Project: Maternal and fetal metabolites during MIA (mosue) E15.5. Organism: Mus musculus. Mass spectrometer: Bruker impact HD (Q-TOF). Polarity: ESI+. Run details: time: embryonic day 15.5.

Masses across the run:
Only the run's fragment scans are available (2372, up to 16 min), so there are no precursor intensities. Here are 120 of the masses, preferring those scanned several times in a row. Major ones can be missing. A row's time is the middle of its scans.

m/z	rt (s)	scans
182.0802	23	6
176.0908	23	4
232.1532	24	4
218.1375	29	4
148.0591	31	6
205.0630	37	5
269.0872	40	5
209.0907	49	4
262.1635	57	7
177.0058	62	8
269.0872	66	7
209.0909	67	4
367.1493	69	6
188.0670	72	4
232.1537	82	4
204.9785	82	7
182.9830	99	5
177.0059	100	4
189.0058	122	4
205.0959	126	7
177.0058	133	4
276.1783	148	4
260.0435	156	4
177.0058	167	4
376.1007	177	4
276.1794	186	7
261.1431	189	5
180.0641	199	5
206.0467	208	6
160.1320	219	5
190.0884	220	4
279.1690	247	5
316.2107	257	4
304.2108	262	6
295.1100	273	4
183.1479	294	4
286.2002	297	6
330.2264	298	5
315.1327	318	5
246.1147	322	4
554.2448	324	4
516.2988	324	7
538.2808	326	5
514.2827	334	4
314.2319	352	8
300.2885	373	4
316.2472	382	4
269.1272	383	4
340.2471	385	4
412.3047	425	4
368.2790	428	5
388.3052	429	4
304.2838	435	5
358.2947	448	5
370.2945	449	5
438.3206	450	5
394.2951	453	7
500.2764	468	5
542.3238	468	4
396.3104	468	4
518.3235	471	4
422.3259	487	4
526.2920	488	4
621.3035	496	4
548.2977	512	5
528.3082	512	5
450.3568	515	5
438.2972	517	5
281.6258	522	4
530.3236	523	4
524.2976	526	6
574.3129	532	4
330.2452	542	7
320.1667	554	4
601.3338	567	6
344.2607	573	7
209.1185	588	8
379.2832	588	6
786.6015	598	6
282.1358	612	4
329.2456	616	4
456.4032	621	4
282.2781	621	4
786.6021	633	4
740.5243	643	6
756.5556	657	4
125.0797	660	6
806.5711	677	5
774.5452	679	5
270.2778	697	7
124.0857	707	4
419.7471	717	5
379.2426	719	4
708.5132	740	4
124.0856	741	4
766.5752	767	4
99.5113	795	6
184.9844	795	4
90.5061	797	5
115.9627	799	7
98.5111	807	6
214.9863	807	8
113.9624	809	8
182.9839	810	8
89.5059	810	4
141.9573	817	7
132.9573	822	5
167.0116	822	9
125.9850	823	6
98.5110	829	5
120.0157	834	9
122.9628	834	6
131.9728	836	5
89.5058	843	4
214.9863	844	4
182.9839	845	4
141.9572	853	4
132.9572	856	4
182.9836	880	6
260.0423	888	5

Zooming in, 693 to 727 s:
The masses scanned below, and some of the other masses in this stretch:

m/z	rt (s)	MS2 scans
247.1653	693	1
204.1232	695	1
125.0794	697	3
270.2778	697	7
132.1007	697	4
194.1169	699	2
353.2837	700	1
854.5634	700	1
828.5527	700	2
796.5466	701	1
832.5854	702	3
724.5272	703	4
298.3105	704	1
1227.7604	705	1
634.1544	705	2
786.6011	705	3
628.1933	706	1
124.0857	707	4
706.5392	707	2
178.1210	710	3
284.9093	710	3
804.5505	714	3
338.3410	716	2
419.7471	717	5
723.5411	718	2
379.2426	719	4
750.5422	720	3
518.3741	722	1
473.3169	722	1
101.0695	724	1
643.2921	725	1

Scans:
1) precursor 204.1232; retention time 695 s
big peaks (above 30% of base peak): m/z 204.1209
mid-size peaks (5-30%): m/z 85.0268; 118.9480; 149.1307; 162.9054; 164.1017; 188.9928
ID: Tentative composition C9H18NO4+.

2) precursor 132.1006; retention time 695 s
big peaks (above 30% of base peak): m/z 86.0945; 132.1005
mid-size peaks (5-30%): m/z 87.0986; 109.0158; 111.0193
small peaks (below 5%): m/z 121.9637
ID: C6H14NO2+; most likely C6H13NO2 as [M+H]+. No structure assigned. Likely class: Carboxylic acids and derivatives. This scan alone may not settle the call.
Structure candidates for C6H13NO2 [M+H]+, most likely first: Leucine, CC(C)CC(N)C(=O)O 0.43; Isoleucine, CCC(C)C(N)C(=O)O 0.06; not listed 0.51
Peak formulas, by exact mass: 132.1005 C6H14NO2+ precursor; 86.0945 C5H12N+ loss of CH2O2

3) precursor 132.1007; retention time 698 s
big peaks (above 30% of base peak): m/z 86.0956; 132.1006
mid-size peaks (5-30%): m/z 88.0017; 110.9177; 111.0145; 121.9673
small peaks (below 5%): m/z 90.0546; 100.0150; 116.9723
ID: C6H14NO2+; most likely C6H13NO2 as [M+H]+. No structure assigned. Likely class: Carboxylic acids and derivatives.
Structure candidates for C6H13NO2 [M+H]+, most likely first: Leucine, CC(C)CC(N)C(=O)O 0.33; Isoleucine, CCC(C)C(N)C(=O)O 0.06; not listed 0.61
Peak formulas, by exact mass: 132.1006 C6H14NO2+ precursor; 90.0546 C3H8NO2+ loss of C3H6; 86.0956 C5H12N+ loss of CH2O2

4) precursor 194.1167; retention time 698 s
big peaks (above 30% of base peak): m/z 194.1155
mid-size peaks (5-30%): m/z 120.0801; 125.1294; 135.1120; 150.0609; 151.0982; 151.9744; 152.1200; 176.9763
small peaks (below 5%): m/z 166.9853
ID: C11H16NO2+; most likely C11H15NO2 as [M+H]+. No structure assigned.

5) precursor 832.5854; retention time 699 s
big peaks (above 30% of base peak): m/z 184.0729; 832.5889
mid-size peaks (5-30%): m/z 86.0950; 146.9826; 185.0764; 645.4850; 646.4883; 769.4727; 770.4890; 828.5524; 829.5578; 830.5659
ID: Likely the lipid PC 40:7 (C48H82NO8P, [M+H]+). This scan alone may not settle the call.
Peak formulas, by exact mass: 646.4883 C39H69NO4P+ loss of C9H14O4; 146.9826 C4H4O4P+; 86.0950 C5H12N+

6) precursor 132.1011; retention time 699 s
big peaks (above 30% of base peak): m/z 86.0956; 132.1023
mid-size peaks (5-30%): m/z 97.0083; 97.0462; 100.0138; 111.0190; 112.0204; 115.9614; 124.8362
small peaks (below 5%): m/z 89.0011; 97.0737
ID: C6H14NO2+; most likely C6H13NO2 as [M+H]+. No structure assigned. Likely class: Carboxylic acids and derivatives.
Structure candidates for C6H13NO2 [M+H]+, most likely first: Leucine, CC(C)CC(N)C(=O)O 0.25; Isoleucine, CCC(C)C(N)C(=O)O 0.07; not listed 0.68
Peak formulas, by exact mass: 132.1023 C6H14NO2+ precursor; 86.0956 C5H12N+ loss of CH2O2

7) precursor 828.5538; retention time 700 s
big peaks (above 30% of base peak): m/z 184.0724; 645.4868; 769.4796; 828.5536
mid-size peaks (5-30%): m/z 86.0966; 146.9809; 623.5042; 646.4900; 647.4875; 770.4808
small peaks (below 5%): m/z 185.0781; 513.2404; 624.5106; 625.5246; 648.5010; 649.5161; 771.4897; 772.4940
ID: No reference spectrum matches. Formula: undetermined. Precursor loses C3H9N to 769.4796. Small ions: 86.0966 C5H12N+.

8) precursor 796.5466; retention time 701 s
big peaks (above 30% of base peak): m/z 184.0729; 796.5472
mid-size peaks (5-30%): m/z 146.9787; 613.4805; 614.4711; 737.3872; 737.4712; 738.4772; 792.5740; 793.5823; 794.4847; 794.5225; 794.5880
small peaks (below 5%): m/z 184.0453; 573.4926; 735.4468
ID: Tentative composition C42H80NNaO9P+.
Peak formulas, by exact mass: 796.5472 C42H80NNaO9P+ precursor; 737.4712 C39H71NaO9P+ loss of C3H9N

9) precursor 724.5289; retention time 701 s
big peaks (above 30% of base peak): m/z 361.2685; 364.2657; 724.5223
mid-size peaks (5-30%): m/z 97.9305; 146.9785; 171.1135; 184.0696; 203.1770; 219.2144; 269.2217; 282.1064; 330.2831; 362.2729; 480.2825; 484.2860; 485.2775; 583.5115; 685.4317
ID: Composition C41H75NO7P+; not identified further.

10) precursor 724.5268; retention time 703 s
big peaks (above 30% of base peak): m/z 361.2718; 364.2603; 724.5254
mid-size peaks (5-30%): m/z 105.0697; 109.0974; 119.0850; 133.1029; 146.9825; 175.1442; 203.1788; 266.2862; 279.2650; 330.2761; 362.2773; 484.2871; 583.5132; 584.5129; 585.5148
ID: Composition C41H75NO7P+; not identified further. Likely class: Glycerophospholipids.
Peak formulas, by exact mass: 724.5254 C41H75NO7P+ precursor; 584.5129 C35H71NO3P+ loss of C6H4O4; 361.2718 C23H37O3+; 330.2761 C22H36NO+; 279.2650 C19H35O+; 203.1788 C15H23+; 146.9825 C4H4O4P+; 119.0850 C9H11+; 105.0697 C8H9+

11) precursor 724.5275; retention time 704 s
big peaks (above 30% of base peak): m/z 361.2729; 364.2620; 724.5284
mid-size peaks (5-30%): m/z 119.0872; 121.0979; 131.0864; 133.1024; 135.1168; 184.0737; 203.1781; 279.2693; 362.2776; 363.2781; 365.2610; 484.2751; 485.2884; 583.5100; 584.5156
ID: Composition C41H75NO7P+; not identified further. Likely class: Glycerophospholipids.
Peak formulas, by exact mass: 724.5284 C41H75NO7P+ precursor; 484.2751 C25H43NO6P+; 364.2620 C25H34NO+; 361.2729 C23H37O3+; 203.1781 C15H23+; 135.1168 C10H15+

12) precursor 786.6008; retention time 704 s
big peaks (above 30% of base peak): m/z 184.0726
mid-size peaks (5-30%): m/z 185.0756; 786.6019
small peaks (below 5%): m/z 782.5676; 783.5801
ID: [M+H]+ of PC 36:2, C44H84NO8P (rule-based lipid annotation). Sum composition; the individual chains are not resolved.
Peak formulas, by exact mass: 786.6019 C44H85NO8P+ precursor; 184.0726 C5H15NO4P+

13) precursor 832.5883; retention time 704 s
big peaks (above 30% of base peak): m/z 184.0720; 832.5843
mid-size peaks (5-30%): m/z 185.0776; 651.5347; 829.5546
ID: C48H83NO8P+; most likely C48H82NO8P as [M+H]+. No structure assigned. Likely class: Glycerophospholipids.
Peak formulas, by exact mass: 832.5843 C48H83NO8P+ precursor; 184.0720 C5H15NO4P+

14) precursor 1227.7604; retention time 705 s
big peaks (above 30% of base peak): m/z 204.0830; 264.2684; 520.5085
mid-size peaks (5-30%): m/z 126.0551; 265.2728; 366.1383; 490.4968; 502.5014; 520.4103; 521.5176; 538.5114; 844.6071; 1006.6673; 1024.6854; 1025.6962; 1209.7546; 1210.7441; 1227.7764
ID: C60H111N2O23+; most likely C60H110N2O23 as [M+H]+. No structure assigned.

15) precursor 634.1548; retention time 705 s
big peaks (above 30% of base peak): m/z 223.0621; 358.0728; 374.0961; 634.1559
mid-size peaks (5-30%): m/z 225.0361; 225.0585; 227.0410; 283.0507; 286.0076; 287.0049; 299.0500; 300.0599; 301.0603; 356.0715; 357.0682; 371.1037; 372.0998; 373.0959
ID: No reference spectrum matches. Tentative formulas, best first: C32H28NO13+, score 0.14.

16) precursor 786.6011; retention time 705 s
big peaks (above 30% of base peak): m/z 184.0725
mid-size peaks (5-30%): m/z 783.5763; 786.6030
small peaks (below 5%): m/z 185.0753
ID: Lipid: PC 36:2 (C44H84NO8P, [M+H]+). Only the total of carbons and double bonds is known.
Peak formulas, by exact mass: 786.6030 C44H85NO8P+ precursor; 184.0725 C5H15NO4P+

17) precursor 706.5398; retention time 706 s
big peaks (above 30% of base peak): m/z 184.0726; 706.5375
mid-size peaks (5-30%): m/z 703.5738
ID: Fragments are those of a phosphatidylcholine. Mass fits PC 30:0, C38H76NO8P, as [M+H]+. Only the total of carbons and double bonds is known.
Peak formulas, by exact mass: 706.5375 C38H77NO8P+ precursor; 184.0726 C5H15NO4P+

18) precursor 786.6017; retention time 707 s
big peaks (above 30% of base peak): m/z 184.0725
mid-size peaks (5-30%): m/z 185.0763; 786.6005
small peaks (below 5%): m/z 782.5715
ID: Level 3: PC 36:2 | C44H84NO8P | [M+H]+. Sum composition; the individual chains are not resolved.
Peak formulas, by exact mass: 786.6005 C44H85NO8P+ precursor; 184.0725 C5H15NO4P+

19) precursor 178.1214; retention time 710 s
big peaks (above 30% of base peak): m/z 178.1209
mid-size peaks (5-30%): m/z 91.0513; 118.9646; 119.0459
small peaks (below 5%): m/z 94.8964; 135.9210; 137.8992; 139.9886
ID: Tentative composition C11H16NO+.

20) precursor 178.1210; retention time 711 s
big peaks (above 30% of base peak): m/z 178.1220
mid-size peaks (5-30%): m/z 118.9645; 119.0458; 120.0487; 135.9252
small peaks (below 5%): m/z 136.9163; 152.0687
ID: Tentative composition C11H16NO+. This scan alone may not settle the call.

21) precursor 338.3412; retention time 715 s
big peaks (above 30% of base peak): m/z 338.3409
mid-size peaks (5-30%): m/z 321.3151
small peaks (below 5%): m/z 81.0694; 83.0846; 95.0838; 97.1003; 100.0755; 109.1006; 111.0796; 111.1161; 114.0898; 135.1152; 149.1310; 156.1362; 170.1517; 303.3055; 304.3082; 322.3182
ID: C22H44NO+; most likely C22H43NO as [M+H]+. No structure assigned.
Peak formulas, by exact mass: 338.3409 C22H44NO+ precursor; 321.3151 C22H41O+ loss of NH3; 170.1517 C10H20NO+ loss of C12H24; 156.1362 C9H18NO+ loss of C13H26; 149.1310 C11H17+; 135.1152 C10H15+; 114.0898 C6H12NO+; 111.1161 C8H15+; 111.0796 C7H11O+; 109.1006 C8H13+; 100.0755 C5H10NO+; 97.1003 C7H13+; 95.0838 C7H11+; 83.0846 C6H11+; 81.0694 C6H9+

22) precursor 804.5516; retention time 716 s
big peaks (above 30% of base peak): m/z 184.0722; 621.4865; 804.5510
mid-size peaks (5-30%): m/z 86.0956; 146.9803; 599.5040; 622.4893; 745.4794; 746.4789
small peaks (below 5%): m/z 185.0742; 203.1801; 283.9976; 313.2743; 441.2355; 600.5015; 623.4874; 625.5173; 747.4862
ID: Composition C44H80NNaO8P+; not identified further. Likely class: Glycerophospholipids.
Peak formulas, by exact mass: 804.5510 C44H80NNaO8P+ precursor; 625.5173 C41H69O4+; 621.4865 C41H65O4+; 600.5015 C33H72NNaO4P+; 146.9803 C2H5NaO4P+; 86.0956 C5H12N+

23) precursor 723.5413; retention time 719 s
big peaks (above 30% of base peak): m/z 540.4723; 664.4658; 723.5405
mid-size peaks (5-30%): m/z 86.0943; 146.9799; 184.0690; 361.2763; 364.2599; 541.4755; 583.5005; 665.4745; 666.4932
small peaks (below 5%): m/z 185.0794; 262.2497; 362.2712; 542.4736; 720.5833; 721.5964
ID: Tentative composition C39H77N2NaO6P+.
Peak formulas, by exact mass: 723.5405 C39H77N2NaO6P+ precursor; 664.4658 C36H68NNaO6P+ loss of C3H9N

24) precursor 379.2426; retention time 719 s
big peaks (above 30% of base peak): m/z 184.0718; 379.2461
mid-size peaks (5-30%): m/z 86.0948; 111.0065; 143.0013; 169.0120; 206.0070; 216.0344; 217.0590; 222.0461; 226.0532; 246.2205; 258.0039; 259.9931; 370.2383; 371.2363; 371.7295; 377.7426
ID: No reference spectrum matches. Formula: undetermined. Small ions: 111.0065 C5H3O3+, 86.0948 C5H12N+.

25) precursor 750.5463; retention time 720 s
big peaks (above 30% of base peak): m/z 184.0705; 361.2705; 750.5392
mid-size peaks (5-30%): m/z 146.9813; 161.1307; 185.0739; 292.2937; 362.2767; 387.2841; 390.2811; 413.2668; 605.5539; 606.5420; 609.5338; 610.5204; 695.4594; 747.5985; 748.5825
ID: Tentative composition C43H77NO7P+. Likely class: Glycerophospholipids. This scan alone may not settle the call.
Peak formulas, by exact mass: 750.5392 C43H77NO7P+ precursor; 609.5338 C38H74O3P+ loss of C5H3NO4; 606.5420 C38H72NO4+ loss of C5H5O3P; 413.2668 C26H37O4+; 387.2841 C25H39O3+; 361.2705 C23H37O3+; 184.0705 C5H15NO4P+; 161.1307 C12H17+

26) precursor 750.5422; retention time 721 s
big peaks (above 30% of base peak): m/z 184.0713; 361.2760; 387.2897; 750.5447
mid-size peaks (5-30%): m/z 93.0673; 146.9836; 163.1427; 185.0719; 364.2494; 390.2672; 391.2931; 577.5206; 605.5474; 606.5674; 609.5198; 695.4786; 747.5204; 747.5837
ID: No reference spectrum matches. Formula: undetermined. Precursor loses C2H8NO4P to 609.5198.

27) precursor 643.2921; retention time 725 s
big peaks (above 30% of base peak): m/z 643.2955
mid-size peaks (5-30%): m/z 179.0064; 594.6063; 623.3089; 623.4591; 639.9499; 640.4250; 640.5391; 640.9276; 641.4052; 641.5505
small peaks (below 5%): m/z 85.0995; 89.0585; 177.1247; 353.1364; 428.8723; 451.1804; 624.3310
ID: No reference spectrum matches. Formula: undetermined. Small ions: 89.0585 C4H9O2+, 85.0995 C6H13+. Commonly read as 89.0585 (polyethylene glycol unit), though other structures fit.

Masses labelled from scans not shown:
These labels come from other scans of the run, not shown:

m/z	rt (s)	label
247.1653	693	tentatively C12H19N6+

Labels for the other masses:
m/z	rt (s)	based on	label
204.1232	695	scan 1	tentatively C9H18NO4+
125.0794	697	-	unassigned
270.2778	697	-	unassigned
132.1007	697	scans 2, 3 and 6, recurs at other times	probably C6H13NO2 [M+H]+ (perhaps background, or a peak's tail)
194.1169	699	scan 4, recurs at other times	probably C11H15NO2 [M+H]+ (perhaps background, or a peak's tail)
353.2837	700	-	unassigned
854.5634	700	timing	probably [M+Na]+ of the molecule that gives 832.5854 (likely PC 40:7)
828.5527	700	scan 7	unassigned
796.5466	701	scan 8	tentatively C42H80NNaO9P+
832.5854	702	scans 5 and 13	likely PC 40:7, C48H82NO8P [M+H]+
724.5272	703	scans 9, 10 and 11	probably C41H75NO7P+
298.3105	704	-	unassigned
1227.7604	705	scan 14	probably C60H110N2O23 [M+H]+
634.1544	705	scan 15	unassigned
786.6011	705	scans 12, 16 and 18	PC 36:2, C44H84NO8P [M+H]+
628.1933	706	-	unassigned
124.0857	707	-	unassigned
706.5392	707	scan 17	PC 30:0, C38H76NO8P [M+H]+
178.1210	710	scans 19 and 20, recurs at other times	tentatively C11H16NO+ (perhaps background, or a peak's tail)
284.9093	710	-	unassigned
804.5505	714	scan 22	C44H80NNaO8P+
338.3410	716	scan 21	probably C22H43NO [M+H]+
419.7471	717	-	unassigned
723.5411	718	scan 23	tentatively C39H77N2NaO6P+
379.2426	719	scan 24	unassigned
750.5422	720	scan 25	tentatively C43H77NO7P+
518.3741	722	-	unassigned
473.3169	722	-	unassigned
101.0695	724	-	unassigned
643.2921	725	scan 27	unassigned

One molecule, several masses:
- At 702 s, 2 masses probably come from one molecule, likely PC 40:7 (C48H82NO8P): 832.5854 [M+H]+ and 854.5634 [M+Na]+.